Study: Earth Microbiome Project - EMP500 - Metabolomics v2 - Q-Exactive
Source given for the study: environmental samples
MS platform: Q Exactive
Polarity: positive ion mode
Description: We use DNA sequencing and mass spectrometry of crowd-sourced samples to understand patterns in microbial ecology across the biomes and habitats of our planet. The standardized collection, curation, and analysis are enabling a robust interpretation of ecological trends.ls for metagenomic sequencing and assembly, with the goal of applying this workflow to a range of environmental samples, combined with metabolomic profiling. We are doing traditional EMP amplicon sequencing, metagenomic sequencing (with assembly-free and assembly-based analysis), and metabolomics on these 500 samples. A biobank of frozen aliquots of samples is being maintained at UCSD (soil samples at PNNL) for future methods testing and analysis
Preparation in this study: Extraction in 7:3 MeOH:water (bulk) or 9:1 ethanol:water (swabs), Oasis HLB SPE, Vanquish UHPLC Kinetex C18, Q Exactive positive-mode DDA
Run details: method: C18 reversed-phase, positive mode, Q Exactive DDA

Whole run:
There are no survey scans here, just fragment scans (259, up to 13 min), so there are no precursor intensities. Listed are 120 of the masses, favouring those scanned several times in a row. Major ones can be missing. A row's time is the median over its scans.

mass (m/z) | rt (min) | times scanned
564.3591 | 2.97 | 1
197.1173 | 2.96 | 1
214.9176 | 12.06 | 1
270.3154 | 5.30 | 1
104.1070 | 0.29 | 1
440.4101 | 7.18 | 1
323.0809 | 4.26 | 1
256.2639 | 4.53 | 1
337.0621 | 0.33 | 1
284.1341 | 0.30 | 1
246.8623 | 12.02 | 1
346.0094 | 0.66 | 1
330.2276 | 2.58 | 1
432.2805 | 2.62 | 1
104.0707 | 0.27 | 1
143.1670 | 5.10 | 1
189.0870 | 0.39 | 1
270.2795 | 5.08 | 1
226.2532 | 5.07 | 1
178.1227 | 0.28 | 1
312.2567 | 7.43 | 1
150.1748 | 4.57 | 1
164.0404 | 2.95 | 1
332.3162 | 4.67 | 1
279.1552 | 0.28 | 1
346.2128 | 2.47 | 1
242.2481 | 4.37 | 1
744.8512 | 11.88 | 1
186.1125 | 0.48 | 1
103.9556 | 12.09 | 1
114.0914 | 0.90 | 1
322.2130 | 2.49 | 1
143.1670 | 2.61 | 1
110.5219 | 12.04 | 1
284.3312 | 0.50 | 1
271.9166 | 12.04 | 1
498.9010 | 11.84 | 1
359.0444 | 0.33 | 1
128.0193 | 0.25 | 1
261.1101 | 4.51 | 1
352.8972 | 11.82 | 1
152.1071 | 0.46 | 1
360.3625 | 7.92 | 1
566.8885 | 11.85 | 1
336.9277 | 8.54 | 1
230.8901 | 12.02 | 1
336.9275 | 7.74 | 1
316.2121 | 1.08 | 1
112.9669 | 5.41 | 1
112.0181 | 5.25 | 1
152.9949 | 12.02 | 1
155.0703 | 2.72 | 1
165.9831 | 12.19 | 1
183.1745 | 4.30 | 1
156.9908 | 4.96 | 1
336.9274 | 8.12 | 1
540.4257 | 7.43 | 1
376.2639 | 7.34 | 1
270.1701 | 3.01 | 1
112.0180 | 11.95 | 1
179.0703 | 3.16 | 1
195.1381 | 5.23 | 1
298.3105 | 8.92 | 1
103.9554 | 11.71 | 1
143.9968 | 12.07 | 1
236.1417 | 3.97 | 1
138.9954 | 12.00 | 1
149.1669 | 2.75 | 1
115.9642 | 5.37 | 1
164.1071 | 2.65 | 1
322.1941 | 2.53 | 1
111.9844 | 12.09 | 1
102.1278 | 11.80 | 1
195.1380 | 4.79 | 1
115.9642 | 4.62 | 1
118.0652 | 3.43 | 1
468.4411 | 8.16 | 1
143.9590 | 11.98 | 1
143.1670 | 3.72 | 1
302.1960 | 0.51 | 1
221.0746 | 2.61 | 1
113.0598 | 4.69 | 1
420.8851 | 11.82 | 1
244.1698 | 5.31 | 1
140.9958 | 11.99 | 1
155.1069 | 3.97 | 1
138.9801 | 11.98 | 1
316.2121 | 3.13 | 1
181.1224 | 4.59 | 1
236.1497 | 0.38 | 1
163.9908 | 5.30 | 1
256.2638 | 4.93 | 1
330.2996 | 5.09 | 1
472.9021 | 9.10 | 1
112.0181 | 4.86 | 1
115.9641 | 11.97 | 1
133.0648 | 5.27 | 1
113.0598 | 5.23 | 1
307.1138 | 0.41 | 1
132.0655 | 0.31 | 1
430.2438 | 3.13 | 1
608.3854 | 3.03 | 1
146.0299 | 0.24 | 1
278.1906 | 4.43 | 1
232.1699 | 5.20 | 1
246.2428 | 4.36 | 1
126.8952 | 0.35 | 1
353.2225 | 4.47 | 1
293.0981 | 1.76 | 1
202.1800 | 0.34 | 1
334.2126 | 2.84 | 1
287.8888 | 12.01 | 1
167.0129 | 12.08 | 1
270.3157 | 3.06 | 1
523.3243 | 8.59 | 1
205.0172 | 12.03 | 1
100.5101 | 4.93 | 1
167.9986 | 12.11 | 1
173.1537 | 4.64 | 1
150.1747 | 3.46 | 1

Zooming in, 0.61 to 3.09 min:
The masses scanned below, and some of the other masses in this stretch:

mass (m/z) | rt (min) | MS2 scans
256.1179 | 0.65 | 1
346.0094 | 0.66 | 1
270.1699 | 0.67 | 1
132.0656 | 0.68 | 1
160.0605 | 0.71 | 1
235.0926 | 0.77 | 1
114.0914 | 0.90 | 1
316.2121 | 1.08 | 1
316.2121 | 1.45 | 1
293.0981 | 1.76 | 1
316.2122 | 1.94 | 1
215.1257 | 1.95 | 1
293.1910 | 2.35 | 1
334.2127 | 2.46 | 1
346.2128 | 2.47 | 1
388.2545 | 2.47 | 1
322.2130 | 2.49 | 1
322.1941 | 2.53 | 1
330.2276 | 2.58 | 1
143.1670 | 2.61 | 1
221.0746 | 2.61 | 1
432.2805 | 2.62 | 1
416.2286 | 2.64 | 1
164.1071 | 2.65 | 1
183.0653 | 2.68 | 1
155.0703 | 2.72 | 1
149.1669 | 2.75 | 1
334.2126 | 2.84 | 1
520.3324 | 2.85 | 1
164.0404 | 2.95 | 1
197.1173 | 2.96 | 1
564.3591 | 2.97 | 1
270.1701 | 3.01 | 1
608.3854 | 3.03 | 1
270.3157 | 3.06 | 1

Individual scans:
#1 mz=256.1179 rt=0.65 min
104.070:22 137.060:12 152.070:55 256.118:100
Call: Ion C12H18NO5+, likely [M+H]+ of C12H17NO5; structure open. Confidence 0.86.
Peak formulas, by exact mass: 256.118: precursor | 152.070: C8H10NO2+ | 137.060: C8H9O2+ | 104.070: C4H10NO2+

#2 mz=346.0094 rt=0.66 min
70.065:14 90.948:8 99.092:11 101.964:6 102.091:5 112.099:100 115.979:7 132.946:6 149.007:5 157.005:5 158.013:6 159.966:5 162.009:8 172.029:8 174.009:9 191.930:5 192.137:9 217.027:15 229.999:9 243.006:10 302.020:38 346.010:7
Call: Precursor loses CO2 to 302.020. Small ions: 102.091 C5H12NO+, 99.092 C5H11N2+, 70.065 C4H8N+. No confident formula. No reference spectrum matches.

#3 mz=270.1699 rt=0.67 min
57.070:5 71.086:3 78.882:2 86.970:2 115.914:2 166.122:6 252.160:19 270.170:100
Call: The ion is C14H24NO4+. Confidence 0.93.
Peak formulas, by exact mass: 270.170: precursor | 252.160: C14H22NO3+ (loss of H2O) | 166.122: C10H16NO+ | 71.086: C5H11+ | 57.070: C4H9+

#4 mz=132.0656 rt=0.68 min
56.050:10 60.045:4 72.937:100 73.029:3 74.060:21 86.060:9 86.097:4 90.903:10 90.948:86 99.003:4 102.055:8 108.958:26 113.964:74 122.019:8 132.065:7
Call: The ion is C5H10NO3+. May be an in-source fragment. Some main peaks are unassigned, so the spectrum may be mixed.

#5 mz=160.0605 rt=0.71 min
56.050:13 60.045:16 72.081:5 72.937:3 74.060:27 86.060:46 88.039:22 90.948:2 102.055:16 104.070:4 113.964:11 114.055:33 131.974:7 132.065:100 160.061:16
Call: The ion is C6H10NO4+. Confidence 1.00. Class: Carboxylic acids and derivatives. May be an in-source fragment.
Peak formulas, by exact mass: 160.061: precursor | 132.065: C5H10NO3+ (loss of CO) | 114.055: C5H8NO2+ (loss of CH2O2) | 102.055: C4H8NO2+ (loss of C2H2O2) | 88.039: C3H6NO2+ (loss of C3H4O2) | 86.060: C4H8NO+ (loss of C2H2O3) | 74.060: C3H8NO+ (loss of C3H2O3) | 72.081: C4H10N+ (loss of C2O4) | 60.045: C2H6NO+ | 56.050: C3H6N+

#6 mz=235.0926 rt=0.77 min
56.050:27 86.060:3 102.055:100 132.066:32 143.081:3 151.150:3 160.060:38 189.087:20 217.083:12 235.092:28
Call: Likely Ethylenediaminetriacetic acid, O=C(O)CNCCN(CC(=O)O)CC(=O)O (C8H14N2O6, [M+H]+). Confidence 0.71. Class: Carboxylic acids and derivatives.
Peak formulas, by exact mass: 235.092: precursor | 217.083: C8H13N2O5+ (loss of H2O) | 189.087: C7H13N2O4+ (loss of CH2O2) | 160.060: C6H10NO4+ from *CCN(CC(=O)O)CC(=O)O | 132.066: C5H10NO3+ | 102.055: C4H8NO2+ from *CCNCC(=O)O | 56.050: C3H6N+
Candidates for C8H14N2O6 [M+H]+, with the chance of each: Ethylenediaminetriacetic acid, O=C(O)CNCCN(CC(=O)O)CC(=O)O (71%) | something else (29%)

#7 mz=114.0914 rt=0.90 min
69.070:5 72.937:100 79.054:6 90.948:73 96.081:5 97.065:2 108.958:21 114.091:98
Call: Ion formula probably C6H12NO+. Some main peaks are unassigned, so the spectrum may be mixed.

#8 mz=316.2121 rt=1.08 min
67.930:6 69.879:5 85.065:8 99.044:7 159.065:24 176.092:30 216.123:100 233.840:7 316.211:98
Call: Tentatively COC(=O)CCC(=O)OCCN1C(C)(C)CC(O)CC1(C)C (C16H29NO5, [M+H]+). Confidence 0.64.
Peak formulas, by exact mass: 316.211: precursor | 216.123: C10H18NO4+ | 176.092: C7H14NO4+ | 159.065: C7H11O4+ | 99.044: C5H7O2+ | 85.065: C5H9O+
Candidates for C16H29NO5 [M+H]+, with the chance of each: COC(=O)CCC(=O)OCCN1C(C)(C)CC(O)CC1(C)C (64%) | C=C(CC(=O)OC)OOCCN1C(C)(C)CC(O)CC1(C)C (6%) | COC(=O)CCC(=O)OCCN1C(C)(C)CCC(O)C1(C)C (3%) | something else (27%)

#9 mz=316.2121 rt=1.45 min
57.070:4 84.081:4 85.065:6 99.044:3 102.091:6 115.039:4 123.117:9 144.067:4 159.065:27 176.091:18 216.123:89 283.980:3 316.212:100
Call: Tentatively COC(=O)CCC(=O)OCCN1C(C)(C)CC(O)CC1(C)C (C16H29NO5, [M+H]+). Confidence 0.66.
Peak formulas, by exact mass: 316.212: precursor | 216.123: C10H18NO4+ | 176.091: C7H14NO4+ | 159.065: C7H11O4+ | 123.117: C9H15+ | 115.039: C5H7O3+ | 102.091: C5H12NO+ | 85.065: C5H9O+ | 84.081: C5H10N+ | 57.070: C4H9+
Candidates for C16H29NO5 [M+H]+, with the chance of each: COC(=O)CCC(=O)OCCN1C(C)(C)CC(O)CC1(C)C (66%) | C=C(CC(=O)OC)OOCCN1C(C)(C)CC(O)CC1(C)C (6%) | COC(=O)CCC(=O)OCCN1C(C)(C)CCC(O)C1(C)C (3%) | something else (25%)

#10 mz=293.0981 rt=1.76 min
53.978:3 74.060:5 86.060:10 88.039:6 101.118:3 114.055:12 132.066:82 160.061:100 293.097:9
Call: [M+H]+, C10H16N2O8, O=C(O)CN(CCN(CC(=O)O)CC(=O)O)CC(=O)O, EDTA [level 2]. (Organic acids and derivatives > Carboxylic acids and derivatives).
Peak formulas, by exact mass: 293.097: precursor | 160.061: C6H10NO4+ from *CCN(CC(=O)O)CC(=O)O | 132.066: C5H10NO3+ | 114.055: C5H8NO2+ | 88.039: C3H6NO2+ | 86.060: C4H8NO+ | 74.060: C3H8NO+

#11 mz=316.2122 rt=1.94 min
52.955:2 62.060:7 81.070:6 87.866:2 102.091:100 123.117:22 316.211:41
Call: Ion C16H30NO5+, likely [M+H]+ of C16H29NO5; structure open. Confidence 0.89. Class: Fatty Acyls.
Peak formulas, by exact mass: 316.211: precursor | 123.117: C9H15+ | 102.091: C5H12NO+ | 81.070: C6H9+ | 62.060: C2H8NO+
Candidates for C16H29NO5 [M+H]+, with the chance of each: COC(=O)CCC(=O)OCCN1C(C)(C)CC(O)CC1(C)C (11%) | CC1(C)CC(OC(=O)CCCC(=O)O)CC(C)(C)N1CCO (in silico) (3%) | COC(=O)CCC(=O)OC1CC(C)(C)N(CCO)C(C)(C)C1 (in silico) (3%) | something else (83%)

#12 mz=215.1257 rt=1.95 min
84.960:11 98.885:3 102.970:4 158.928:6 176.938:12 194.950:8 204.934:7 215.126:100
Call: Reads as inorganic or metal-containing ion. Confidence 0.80.

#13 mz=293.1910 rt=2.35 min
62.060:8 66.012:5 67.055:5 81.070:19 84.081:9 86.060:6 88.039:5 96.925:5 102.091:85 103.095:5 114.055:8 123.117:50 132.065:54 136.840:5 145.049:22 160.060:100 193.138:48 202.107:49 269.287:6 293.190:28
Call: Small ions: 132.065 C5H10NO3+, 123.117 C9H15+, 102.091 C5H12NO+, 88.039 C3H6NO2+, 86.060 C4H8NO+, 84.081 C5H10N+, 81.070 C6H9+, 67.055 C5H7+, 62.060 C2H8NO+. No confident formula. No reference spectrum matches.

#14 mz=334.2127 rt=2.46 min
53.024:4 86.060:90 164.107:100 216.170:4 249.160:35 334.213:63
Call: Ion C18H28N3O3+, likely [M+H]+ of C18H27N3O3; structure open. Confidence 0.82.
Peak formulas, by exact mass: 334.213: precursor | 249.160: C14H21N2O2+ (loss of C4H7NO) | 216.170: C10H22N3O2+ | 164.107: C10H14NO+ | 86.060: C4H8NO+

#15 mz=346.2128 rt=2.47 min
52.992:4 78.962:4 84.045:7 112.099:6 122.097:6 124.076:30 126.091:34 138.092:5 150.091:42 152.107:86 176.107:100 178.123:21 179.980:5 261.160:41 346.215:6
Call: Ion formula probably C19H28N3O3+. Confidence 0.60.
Peak formulas, by exact mass: 346.215: precursor | 261.160: C15H21N2O2+ (loss of C4H7NO) | 178.123: C11H16NO+ | 176.107: C11H14NO+ | 152.107: C9H14NO+ | 150.091: C9H12NO+ | 138.092: C8H12NO+ | 126.091: C7H12NO+ | 124.076: C7H10NO+ | 122.097: C8H12N+ | 84.045: C4H6NO+

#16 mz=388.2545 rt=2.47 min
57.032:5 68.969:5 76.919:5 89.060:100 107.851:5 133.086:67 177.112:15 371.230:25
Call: Likely Octaethylene glycol, OCCOCCOCCOCCOCCOCCOCCOCCO (C16H34O9, [M+NH4]+). Confidence 0.90. Class: Organooxygen compounds.
Peak formulas, by exact mass: 177.112: C8H17O4+ from *CCOCCOCCOCCO | 133.086: C6H13O3+ from *CCOCCOCCO | 89.060: C4H9O2+ from *CCOCCO
Candidates for C16H34O9 [M+NH4]+, with the chance of each: Octaethylene glycol, OCCOCCOCCOCCOCCOCCOCCOCCO (90%) | something else (10%)

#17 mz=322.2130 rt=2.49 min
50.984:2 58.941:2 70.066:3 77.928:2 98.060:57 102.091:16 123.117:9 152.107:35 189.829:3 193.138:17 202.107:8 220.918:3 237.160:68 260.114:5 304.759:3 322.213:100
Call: Ion C17H28N3O3+, likely [M+H]+ of C17H27N3O3; structure open. Confidence 0.70.
Peak formulas, by exact mass: 322.213: precursor | 237.160: C13H21N2O2+ (loss of C4H7NO) | 152.107: C9H14NO+ | 123.117: C9H15+ | 102.091: C5H12NO+ | 98.060: C5H8NO+ | 70.066: C4H8N+

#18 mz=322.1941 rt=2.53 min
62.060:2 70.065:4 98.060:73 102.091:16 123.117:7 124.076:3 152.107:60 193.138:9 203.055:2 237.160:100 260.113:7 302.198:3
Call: Small ions: 152.107 C9H14NO+, 123.117 C9H15+, 102.091 C5H12NO+, 98.060 C5H8NO+. No confident formula. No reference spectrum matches.

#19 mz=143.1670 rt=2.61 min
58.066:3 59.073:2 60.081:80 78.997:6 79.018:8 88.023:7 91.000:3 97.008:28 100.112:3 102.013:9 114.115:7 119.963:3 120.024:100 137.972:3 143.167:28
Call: No confident formula. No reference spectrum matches.

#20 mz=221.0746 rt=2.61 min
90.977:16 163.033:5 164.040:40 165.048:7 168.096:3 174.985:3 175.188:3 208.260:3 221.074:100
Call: Ion C11H13N2OS+, likely [M+H]+ of C11H12N2OS; structure open. Confidence 0.97.
Peak formulas, by exact mass: 221.074: precursor | 165.048: C8H9N2S+ (loss of C3H4O) | 164.040: C8H8N2S+• | 163.033: C8H7N2S+ (loss of C3H6O)
Candidates for C11H12N2OS [M+H]+, with the chance of each: 1-(1-methylbenzimidazol-2-yl)sulfanylpropan-2-one, CC(=O)CSc1nc2ccccc2n1C (7%) | 1-[(6-methyl-1H-benzimidazol-2-yl)sulfanyl]propan-2-one, CC(=O)CSc1nc2ccc(C)cc2[nH]1 (6%) | something else (87%)

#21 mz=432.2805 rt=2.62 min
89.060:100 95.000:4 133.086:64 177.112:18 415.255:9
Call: Likely Nonaethylene glycol, OCCOCCOCCOCCOCCOCCOCCOCCOCCO (C18H38O10, [M+NH4]+). Confidence 0.88. Class: Organooxygen compounds.
Peak formulas, by exact mass: 415.255: C18H39O10+ (loss of NH3) | 177.112: C8H17O4+ from *CCOCCOCCOCCO | 133.086: C6H13O3+ from *CCOCCOCCO | 89.060: C4H9O2+ from *CCOCCO
Candidates for C18H38O10 [M+NH4]+, with the chance of each: Nonaethylene glycol, OCCOCCOCCOCCOCCOCCOCCOCCOCCO (88%) | something else (12%)

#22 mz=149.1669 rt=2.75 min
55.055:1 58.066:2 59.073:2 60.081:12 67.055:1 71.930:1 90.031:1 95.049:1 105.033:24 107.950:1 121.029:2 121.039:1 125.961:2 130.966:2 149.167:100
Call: Small ions: 60.081 C3H10N+. No confident formula. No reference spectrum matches.

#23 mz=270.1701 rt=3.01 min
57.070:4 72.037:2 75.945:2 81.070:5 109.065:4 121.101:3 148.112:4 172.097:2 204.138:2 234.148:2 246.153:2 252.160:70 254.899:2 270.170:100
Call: The ion is C14H24NO4+. Confidence 0.99.
Peak formulas, by exact mass: 270.170: precursor | 252.160: C14H22NO3+ (loss of H2O) | 148.112: C10H14N+ | 121.101: C9H13+ | 109.065: C7H9O+ | 81.070: C6H9+ | 57.070: C4H9+

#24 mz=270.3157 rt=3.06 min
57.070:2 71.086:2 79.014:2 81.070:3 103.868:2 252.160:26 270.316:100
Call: Ion formula probably C18H40N+.

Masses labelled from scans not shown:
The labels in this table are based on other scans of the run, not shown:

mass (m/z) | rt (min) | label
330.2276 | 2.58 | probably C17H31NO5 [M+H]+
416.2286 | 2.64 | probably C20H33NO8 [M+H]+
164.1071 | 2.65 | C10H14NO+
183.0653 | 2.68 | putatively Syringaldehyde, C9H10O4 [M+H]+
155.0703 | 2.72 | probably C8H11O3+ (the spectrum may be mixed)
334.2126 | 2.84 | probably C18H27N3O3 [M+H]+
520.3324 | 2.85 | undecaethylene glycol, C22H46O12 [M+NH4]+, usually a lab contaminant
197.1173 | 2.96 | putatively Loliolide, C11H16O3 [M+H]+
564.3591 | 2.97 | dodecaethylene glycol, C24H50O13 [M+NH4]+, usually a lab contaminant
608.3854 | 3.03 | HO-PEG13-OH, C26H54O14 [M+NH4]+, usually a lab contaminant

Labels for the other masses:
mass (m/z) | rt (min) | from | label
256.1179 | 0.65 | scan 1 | probably C12H17NO5 [M+H]+
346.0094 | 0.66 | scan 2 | unknown
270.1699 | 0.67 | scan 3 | C14H24NO4+
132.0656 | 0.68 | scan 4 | probably C5H10NO3+ (the spectrum may be mixed)
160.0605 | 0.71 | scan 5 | C6H10NO4+
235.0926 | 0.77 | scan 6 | likely Ethylenediaminetriacetic acid, C8H14N2O6 [M+H]+
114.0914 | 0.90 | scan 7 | tentatively C6H12NO+ (the spectrum may be mixed)
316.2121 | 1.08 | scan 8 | tentatively COC(=O)CCC(=O)OCCN1C(C)(C)CC(O)CC1(C)C, C16H29NO5 [M+H]+, usually a lab contaminant
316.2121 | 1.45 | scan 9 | tentatively COC(=O)CCC(=O)OCCN1C(C)(C)CC(O)CC1(C)C, C16H29NO5 [M+H]+, usually a lab contaminant
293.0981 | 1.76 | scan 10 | putatively EDTA, C10H16N2O8 [M+H]+, usually a lab contaminant
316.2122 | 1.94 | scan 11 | probably C16H29NO5 [M+H]+
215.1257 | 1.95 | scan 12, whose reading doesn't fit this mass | unknown
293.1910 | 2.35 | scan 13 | unknown
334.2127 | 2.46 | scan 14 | probably C18H27N3O3 [M+H]+
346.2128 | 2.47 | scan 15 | tentatively C19H28N3O3+
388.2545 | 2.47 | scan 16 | likely Octaethylene glycol, C16H34O9 [M+NH4]+, usually a lab contaminant
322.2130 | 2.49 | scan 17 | probably C17H27N3O3 [M+H]+
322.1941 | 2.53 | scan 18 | unknown
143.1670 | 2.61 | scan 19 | unknown
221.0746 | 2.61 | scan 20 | probably C11H12N2OS [M+H]+
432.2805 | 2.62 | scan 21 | likely Nonaethylene glycol, C18H38O10 [M+NH4]+, usually a lab contaminant
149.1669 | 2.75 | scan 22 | unknown
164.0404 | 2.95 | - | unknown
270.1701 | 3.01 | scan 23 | C14H24NO4+
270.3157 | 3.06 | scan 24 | tentatively C18H40N+